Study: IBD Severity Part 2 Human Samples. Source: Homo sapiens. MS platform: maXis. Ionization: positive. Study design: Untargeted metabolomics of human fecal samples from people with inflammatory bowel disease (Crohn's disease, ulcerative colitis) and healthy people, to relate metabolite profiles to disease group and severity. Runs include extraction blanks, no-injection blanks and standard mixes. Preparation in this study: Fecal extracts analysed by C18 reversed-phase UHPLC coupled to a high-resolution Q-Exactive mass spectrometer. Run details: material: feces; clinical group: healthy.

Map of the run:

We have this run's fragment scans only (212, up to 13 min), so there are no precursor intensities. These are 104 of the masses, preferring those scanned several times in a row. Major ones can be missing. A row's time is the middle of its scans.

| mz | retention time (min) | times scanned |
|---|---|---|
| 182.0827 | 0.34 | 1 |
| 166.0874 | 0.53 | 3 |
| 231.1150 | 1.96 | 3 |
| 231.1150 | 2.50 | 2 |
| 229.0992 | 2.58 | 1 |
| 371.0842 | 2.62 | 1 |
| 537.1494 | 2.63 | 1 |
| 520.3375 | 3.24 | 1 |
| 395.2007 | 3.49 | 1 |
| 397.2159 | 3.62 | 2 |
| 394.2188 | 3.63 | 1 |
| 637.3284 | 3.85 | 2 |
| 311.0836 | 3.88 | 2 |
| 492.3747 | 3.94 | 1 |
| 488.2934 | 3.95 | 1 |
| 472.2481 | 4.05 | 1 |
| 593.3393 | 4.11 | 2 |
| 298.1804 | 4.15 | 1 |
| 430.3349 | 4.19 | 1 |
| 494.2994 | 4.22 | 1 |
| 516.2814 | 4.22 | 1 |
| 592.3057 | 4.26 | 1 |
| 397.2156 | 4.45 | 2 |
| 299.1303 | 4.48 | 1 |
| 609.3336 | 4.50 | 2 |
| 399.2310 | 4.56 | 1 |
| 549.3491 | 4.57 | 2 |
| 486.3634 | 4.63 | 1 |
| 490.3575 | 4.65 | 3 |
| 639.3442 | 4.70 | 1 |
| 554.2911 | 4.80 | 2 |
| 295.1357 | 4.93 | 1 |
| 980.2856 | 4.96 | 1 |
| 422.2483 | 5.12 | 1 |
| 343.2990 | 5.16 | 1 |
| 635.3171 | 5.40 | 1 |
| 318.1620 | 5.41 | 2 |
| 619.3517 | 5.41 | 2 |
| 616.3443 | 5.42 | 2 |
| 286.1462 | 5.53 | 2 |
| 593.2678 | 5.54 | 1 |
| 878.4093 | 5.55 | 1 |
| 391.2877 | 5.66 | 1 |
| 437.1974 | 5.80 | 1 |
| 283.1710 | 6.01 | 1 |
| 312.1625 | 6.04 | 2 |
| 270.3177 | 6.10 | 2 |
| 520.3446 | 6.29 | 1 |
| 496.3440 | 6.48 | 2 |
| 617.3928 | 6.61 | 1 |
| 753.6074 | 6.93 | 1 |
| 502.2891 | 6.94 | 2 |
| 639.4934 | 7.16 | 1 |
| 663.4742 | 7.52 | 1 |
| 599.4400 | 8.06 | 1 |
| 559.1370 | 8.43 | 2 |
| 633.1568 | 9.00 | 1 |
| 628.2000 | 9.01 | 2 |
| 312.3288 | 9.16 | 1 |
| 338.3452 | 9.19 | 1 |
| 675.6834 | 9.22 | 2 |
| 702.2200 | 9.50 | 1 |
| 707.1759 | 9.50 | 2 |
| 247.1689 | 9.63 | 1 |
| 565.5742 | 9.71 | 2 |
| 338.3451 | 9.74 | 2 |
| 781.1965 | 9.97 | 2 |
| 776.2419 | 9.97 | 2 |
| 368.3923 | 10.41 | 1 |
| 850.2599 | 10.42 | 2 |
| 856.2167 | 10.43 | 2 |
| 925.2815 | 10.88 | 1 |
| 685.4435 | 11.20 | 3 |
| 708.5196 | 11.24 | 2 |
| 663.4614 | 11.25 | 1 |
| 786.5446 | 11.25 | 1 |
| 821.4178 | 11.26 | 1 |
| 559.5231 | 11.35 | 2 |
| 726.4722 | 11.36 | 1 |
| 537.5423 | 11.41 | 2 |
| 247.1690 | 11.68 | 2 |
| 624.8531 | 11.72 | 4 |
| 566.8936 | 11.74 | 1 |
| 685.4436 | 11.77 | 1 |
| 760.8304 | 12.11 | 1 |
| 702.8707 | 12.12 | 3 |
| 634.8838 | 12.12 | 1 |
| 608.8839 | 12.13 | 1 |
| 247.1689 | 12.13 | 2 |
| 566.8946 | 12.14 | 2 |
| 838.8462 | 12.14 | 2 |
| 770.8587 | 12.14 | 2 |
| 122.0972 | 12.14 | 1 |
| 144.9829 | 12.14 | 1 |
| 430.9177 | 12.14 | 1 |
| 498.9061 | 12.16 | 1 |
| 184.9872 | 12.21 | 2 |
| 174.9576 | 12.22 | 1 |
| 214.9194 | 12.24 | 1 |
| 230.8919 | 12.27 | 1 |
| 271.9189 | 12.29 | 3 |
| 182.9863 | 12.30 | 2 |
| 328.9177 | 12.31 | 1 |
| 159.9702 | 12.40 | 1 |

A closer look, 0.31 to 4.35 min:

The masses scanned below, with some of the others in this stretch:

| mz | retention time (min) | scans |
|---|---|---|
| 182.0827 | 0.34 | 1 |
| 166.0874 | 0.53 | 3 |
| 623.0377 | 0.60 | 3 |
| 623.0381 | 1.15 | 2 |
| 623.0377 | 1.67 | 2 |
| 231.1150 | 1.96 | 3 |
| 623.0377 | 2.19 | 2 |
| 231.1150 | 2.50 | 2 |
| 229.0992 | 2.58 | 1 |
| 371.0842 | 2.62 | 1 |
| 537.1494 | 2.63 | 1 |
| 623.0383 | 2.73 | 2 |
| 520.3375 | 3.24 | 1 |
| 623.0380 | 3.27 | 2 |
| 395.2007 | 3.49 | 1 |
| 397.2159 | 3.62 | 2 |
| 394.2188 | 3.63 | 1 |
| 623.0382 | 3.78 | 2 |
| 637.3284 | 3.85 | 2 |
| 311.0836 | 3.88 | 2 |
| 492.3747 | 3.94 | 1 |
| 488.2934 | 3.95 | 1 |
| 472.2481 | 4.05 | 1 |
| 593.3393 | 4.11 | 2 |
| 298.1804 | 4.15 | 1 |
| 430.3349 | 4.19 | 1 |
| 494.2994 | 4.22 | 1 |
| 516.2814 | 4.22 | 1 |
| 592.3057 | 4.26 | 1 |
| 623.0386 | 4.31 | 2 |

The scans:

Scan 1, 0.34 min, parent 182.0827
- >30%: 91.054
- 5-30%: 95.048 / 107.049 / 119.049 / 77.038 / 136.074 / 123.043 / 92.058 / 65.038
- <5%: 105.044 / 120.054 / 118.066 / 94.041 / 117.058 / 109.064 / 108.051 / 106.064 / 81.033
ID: Tentatively Tyrosine, NC(Cc1ccc(O)cc1)C(=O)O (C9H11NO3, [M+H]+). (p = 0.63).
Assigned peaks: 65.038 C5H5+ (loss of C4H7NO3); 77.038 C6H5+ (loss of C3H7NO3); 91.054 C7H7+ (loss of C2H5NO3); 95.048 C6H7O+ (loss of C3H5NO2); 107.049 C7H7O+ (loss of C2H5NO2); 119.049 C8H7O+ (loss of CH5NO2); 123.043 C7H7O2+ (loss of C2H5NO); 136.074 C8H10NO+ (loss of CH2O2)
Candidates for C9H11NO3 [M+H]+, with the chance of each: 0.63 Tyrosine, NC(Cc1ccc(O)cc1)C(=O)O; 0.37 something else

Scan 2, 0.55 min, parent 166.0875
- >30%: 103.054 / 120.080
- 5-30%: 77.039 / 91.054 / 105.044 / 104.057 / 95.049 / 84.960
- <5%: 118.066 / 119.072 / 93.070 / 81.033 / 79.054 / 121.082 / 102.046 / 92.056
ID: Tentatively Phenylalanine, NC(Cc1ccccc1)C(=O)O (C9H11NO2, [M+H]+). (p = 0.67).
Assigned peaks: 77.039 C6H5+ (loss of C3H7NO2); 91.054 C7H7+ (loss of C2H5NO2); 95.049 C6H7O+ (loss of C3H5NO); 103.054 C8H7+ (loss of CH5NO2); 118.066 C8H8N+ (loss of CH4O2); 120.080 C8H10N+ (loss of CH2O2)
Candidates for C9H11NO2 [M+H]+, with the chance of each: 0.67 Phenylalanine, NC(Cc1ccccc1)C(=O)O; 0.33 something else

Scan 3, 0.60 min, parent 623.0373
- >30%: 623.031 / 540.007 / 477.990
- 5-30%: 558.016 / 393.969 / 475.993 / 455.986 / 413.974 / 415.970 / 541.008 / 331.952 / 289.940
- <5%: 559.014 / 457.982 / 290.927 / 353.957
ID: Reads as inorganic or metal-containing ion. (p = 0.80)

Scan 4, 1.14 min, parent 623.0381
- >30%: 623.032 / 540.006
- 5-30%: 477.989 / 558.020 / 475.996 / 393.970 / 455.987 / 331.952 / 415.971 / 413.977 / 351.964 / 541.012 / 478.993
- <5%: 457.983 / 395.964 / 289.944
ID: Reads as inorganic or metal-containing ion. This scan alone may not settle the call. (p = 0.77)

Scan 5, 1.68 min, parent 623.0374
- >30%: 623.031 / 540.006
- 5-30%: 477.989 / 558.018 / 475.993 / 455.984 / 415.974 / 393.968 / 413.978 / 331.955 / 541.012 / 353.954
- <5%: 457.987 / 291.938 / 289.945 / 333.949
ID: Reads as inorganic or metal-containing ion. This scan alone may not settle the call. (p = 0.78)

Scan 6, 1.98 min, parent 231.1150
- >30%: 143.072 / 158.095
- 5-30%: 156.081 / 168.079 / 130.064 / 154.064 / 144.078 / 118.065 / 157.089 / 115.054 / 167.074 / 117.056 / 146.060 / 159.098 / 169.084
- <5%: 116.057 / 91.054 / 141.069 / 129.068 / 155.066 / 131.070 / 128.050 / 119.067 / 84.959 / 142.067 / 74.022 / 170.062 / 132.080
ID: Tentatively Tetrahydroharman-3-carboxylic acid, CC1NC(C(=O)O)Cc2c1[nH]c1ccccc21 (C13H14N2O2, [M+H]+). This scan alone may not settle the call. (p = 0.53).
Assigned peaks: 115.054 C9H7+ (loss of C4H8N2O2); 118.065 C8H8N+ (loss of C5H7NO2); 130.064 C9H8N+ (loss of C4H7NO2); 146.060 C9H8NO+ (loss of C4H7NO); 154.064 C11H8N+ (loss of C2H7NO2); 156.081 C11H10N+ (loss of C2H5NO2); 158.095 C11H12N+ (loss of C2H3NO2); 168.079 C12H10N+ (loss of CH5NO2)
Candidates for C13H14N2O2 [M+H]+, with the chance of each: 0.53 Tetrahydroharman-3-carboxylic acid, CC1NC(C(=O)O)Cc2c1[nH]c1ccccc21; 0.03 CC1c2c([nH]c3ccccc23)CNC1C(=O)O; 0.44 something else

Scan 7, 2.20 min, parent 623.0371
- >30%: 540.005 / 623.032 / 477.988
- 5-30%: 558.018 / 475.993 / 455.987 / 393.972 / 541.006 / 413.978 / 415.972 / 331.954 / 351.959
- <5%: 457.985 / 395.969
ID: Reads as inorganic or metal-containing ion. This scan alone may not settle the call. (p = 0.78)

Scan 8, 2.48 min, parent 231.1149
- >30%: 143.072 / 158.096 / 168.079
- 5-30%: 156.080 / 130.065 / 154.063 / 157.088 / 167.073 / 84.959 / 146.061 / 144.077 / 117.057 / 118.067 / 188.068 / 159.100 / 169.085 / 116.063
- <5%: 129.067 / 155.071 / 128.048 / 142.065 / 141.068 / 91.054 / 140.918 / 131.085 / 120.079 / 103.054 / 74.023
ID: Tentatively Tetrahydroharman-3-carboxylic acid, CC1NC(C(=O)O)Cc2c1[nH]c1ccccc21 (C13H14N2O2, [M+H]+). This scan alone may not settle the call. (p = 0.57).
Assigned peaks: 128.048 C9H6N+ (loss of C4H9NO2); 129.067 C10H9+ (loss of C3H6N2O2); 130.065 C9H8N+ (loss of C4H7NO2); 142.065 C10H8N+ (loss of C3H7NO2); 146.061 C9H8NO+ (loss of C4H7NO); 154.063 C11H8N+ (loss of C2H7NO2); 156.080 C11H10N+ (loss of C2H5NO2); 158.096 C11H12N+ (loss of C2H3NO2); 168.079 C12H10N+ (loss of CH5NO2); 188.068 C11H10NO2+ (loss of C2H5N)
Candidates for C13H14N2O2 [M+H]+, with the chance of each: 0.57 Tetrahydroharman-3-carboxylic acid, CC1NC(C(=O)O)Cc2c1[nH]c1ccccc21; 0.03 CC1c2c([nH]c3ccccc23)CNC1C(=O)O; 0.40 something else

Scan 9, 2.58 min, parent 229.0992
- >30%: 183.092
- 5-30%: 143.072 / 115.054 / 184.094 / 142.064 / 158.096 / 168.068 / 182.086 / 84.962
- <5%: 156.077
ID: Likely CC1=NC(C(=O)O)Cc2c1[nH]c1ccccc21 (C13H12N2O2, [M+H]+). (p = 0.71).
Assigned peaks: 115.054 C9H7+ (loss of C4H6N2O2); 142.064 C10H8N+ (loss of C3H5NO2); 158.096 C11H12N+ (loss of C2HNO2); 183.092 C12H11N2+ (loss of CH2O2)
Candidates for C13H12N2O2 [M+H]+, with the chance of each: 0.71 CC1=NC(C(=O)O)Cc2c1[nH]c1ccccc21; 0.29 something else

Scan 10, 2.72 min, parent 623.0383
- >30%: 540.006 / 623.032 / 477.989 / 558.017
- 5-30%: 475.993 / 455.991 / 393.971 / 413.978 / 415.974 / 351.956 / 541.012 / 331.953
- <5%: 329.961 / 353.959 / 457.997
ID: Reads as inorganic or metal-containing ion. This scan alone may not settle the call. (p = 0.76)

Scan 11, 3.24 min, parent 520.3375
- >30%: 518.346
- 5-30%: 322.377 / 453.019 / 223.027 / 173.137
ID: Best ion formula, uncertain: C22H50NO12+. This scan alone may not settle the call. Much of the strong signal is not assigned to this ion.

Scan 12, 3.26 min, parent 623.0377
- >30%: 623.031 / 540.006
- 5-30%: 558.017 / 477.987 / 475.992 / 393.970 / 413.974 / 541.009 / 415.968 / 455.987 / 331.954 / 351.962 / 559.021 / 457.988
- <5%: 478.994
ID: Reads as inorganic or metal-containing ion. This scan alone may not settle the call. (p = 0.78)

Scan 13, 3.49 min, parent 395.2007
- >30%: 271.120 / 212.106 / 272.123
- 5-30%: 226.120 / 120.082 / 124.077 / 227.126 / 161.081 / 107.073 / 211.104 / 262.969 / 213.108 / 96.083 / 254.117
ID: Best ion formula, uncertain: C23H27N2O4+. This scan alone may not settle the call. (p = 0.78).
Assigned peaks: 120.082 C8H10N+; 161.081 C7H13O4+; 211.104 C10H15N2O3+ (loss of C13H12O); 212.106 C14H14NO+ (loss of C9H13NO3); 226.120 C15H16NO+ (loss of C8H11NO3); 254.117 C16H16NO2+ (loss of C7H11NO2)

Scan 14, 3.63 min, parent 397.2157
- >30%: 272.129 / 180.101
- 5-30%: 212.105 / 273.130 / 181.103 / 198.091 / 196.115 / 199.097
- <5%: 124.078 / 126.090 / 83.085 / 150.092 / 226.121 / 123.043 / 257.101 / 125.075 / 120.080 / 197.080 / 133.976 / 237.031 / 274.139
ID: Composition C23H29N2O4+; not identified further. This scan alone may not settle the call. (p = 0.96).
Assigned peaks: 83.085 C6H11+; 126.090 C7H12NO+; 180.101 C10H14NO2+; 198.091 C13H12NO+ (loss of C10H17NO3); 199.097 C10H15O4+ (loss of C13H14N2); 212.105 C14H14NO+ (loss of C9H15NO3); 272.129 C16H18NO3+ (loss of C7H11NO)

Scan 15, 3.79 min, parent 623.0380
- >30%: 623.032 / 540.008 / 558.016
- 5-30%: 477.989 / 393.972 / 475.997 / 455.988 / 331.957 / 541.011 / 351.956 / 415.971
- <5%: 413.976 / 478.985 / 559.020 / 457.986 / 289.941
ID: Reads as inorganic or metal-containing ion. This scan alone may not settle the call. (p = 0.77)

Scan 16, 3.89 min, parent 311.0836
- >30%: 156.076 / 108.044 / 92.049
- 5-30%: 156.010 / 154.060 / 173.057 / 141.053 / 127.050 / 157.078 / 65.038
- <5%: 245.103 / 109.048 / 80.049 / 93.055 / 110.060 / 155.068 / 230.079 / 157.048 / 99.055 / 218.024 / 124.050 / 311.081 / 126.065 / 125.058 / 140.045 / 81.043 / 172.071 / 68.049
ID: Likely Sulfadimethoxine, COc1cc(NS(=O)(=O)c2ccc(N)cc2)nc(OC)n1 (C12H14N4O4S, [M+H]+). (p = 0.77).
Assigned peaks: 65.038 C5H5+; 80.049 C5H6N+; 92.049 C6H6N+ (piece *c1ccc(N)cc1); 108.044 C6H6NO+; 110.060 C6H8NO+; 127.050 C5H7N2O2+ (loss of C7H8N2O2S); 141.053 C7H9O3+ (loss of C5H6N4OS); 154.060 C6H8N3O2+ (piece *Nc1cc(OC)nc(OC)n1); 156.010 C6H6NO2S+ (piece *S(=O)(=O)c1ccc(N)cc1); 156.076 C6H10N3O2+ (piece *Nc1cc(OC)nc(OC)n1); 245.103 C12H13N4O2+ (loss of H2O2S); 311.081 C12H15N4O4S+ (precursor)
Candidates for C12H14N4O4S [M+H]+, with the chance of each: 0.77 Sulfadimethoxine, COc1cc(NS(=O)(=O)c2ccc(N)cc2)nc(OC)n1; 0.09 sulphamoprine, COc1cc(OC)nc(NS(=O)(=O)c2ccc(N)cc2)n1; 0.05 Sulfadoxine, COc1ncnc(NS(=O)(=O)c2ccc(N)cc2)c1OC; 0.09 something else

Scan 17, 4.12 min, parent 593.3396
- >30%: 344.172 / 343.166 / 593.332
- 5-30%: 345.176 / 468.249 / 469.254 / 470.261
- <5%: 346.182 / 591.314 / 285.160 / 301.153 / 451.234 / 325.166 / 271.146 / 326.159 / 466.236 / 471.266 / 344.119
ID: Ion C33H45N4O6+, likely [M+H]+ of C33H44N4O6; structure open. (p = 0.88). Class: Tetrapyrroles and derivatives.
Assigned peaks: 344.172 C22H22N3O+; 469.254 C28H37O6+ (loss of C5H8N4); 593.332 C33H45N4O6+ (precursor)
Candidates for C33H44N4O6 [M+H]+, with the chance of each: 0.12 CCC1=C(C)C(=O)NC1CC1=NC(=Cc2[nH]c(CC3NC(=O)C(CC)C3C)c(C)c2CCC(=O)O)C(CCC(=O)O)=C1C (in silico); 0.04 CCC=C(C)C(Cc1[nH]c(C=C2N=C(CC3NC(=O)C(C)=C3CC)C(C)=C2CCC(=O)O)c(CCC(=O)O)c1C)NC=O; 0.84 something else

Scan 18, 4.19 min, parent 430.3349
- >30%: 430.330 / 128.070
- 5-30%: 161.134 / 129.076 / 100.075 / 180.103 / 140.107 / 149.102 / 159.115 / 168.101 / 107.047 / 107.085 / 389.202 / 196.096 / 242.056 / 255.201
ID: Best ion formula, uncertain: C27H44NO3+. This scan alone may not settle the call. (p = 0.78).
Assigned peaks: 100.075 C5H10NO+; 107.047 C7H7O+; 107.085 C8H11+; 128.070 C6H10NO2+; 140.107 C8H14NO+; 159.115 C12H15+; 168.101 C9H14NO2+; 180.103 C10H14NO2+; 196.096 C10H14NO3+; 430.330 C27H44NO3+ (precursor)

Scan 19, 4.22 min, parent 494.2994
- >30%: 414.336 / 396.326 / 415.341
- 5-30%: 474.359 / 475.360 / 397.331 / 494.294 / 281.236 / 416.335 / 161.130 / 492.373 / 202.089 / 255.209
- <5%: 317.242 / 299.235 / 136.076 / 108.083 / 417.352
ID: Ion C27H44NO5S+, likely [M+H]+ of C27H43NO5S; structure open. This scan alone may not settle the call. (p = 0.74).
Assigned peaks: 136.076 C8H10NO+; 161.130 C12H17+; 202.089 C9H16NO2S+; 255.209 C19H27+; 299.235 C21H31O+ (loss of C6H13NO4S); 317.242 C21H33O2+ (loss of C6H11NO3S); 396.326 C27H42NO+ (loss of H2O4S); 414.336 C27H44NO2+ (loss of SO3); 494.294 C27H44NO5S+ (precursor)

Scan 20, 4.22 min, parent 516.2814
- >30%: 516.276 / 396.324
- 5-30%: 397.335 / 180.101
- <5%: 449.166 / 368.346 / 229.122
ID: Comes out with scan 19, and the two masses fit one molecule, C27H43NO5S, as [M+H]+ there and [M+Na]+ here. The ion is then C27H43NNaO5S+.
Assigned peaks: 180.101 C10H14NO2+; 396.324 C25H43NNaO+ (loss of C2O4S); 516.276 C27H43NNaO5S+ (precursor)

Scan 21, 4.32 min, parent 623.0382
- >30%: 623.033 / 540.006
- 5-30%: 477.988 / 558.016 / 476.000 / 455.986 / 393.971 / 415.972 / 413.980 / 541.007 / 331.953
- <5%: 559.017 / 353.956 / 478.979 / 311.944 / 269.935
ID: Reads as inorganic or metal-containing ion. This scan alone may not settle the call. (p = 0.78)

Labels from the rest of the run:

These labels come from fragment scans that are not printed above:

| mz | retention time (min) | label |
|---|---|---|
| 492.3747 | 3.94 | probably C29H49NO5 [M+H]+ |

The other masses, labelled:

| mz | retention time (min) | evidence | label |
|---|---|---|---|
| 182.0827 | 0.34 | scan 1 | tentatively Tyrosine, C9H11NO3 [M+H]+ |
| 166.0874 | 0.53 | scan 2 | tentatively Phenylalanine, C9H11NO2 [M+H]+ |
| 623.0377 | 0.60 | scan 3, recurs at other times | probably an inorganic or metal-containing ion (perhaps background, or a peak's tail) |
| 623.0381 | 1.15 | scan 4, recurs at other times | probably an inorganic or metal-containing ion (perhaps background, or a peak's tail) |
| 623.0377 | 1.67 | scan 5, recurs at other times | probably an inorganic or metal-containing ion (perhaps background, or a peak's tail) |
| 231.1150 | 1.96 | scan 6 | tentatively Tetrahydroharman-3-carboxylic acid, C13H14N2O2 [M+H]+ |
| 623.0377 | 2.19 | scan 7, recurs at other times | probably an inorganic or metal-containing ion (perhaps background, or a peak's tail) |
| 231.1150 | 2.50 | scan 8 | tentatively Tetrahydroharman-3-carboxylic acid, C13H14N2O2 [M+H]+ |
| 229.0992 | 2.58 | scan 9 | likely CC1=NC(C(=O)O)Cc2c1[nH]c1ccccc21, C13H12N2O2 [M+H]+ |
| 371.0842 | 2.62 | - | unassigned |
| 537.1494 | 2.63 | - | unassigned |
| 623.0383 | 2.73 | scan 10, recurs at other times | probably an inorganic or metal-containing ion (perhaps background, or a peak's tail) |
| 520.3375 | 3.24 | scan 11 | tentatively C22H50NO12+ (the spectrum may be mixed) |
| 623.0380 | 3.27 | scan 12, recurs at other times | probably an inorganic or metal-containing ion (perhaps background, or a peak's tail) |
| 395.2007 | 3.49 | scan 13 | tentatively C23H27N2O4+ |
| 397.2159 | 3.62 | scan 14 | probably C23H29N2O4+ |
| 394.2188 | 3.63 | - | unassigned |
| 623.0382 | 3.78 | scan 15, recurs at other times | probably an inorganic or metal-containing ion (perhaps background, or a peak's tail) |
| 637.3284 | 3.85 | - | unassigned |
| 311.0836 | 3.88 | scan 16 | likely Sulfadimethoxine, C12H14N4O4S [M+H]+, often an added standard |
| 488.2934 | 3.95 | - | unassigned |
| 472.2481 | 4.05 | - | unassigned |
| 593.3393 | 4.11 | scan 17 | probably C33H44N4O6 [M+H]+ |
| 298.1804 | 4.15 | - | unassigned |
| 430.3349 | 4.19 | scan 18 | tentatively C27H44NO3+ |
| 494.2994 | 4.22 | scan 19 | probably C27H43NO5S [M+H]+ |
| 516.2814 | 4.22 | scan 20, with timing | probably [M+Na]+ of the molecule that gives 494.2994 (C27H43NO5S) |
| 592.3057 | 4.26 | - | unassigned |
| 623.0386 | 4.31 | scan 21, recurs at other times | probably an inorganic or metal-containing ion (perhaps background, or a peak's tail) |

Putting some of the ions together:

- At 4.22 min, 2 masses probably come from one molecule, C27H43NO5S: 494.2994 [M+H]+ and 516.2814 [M+Na]+.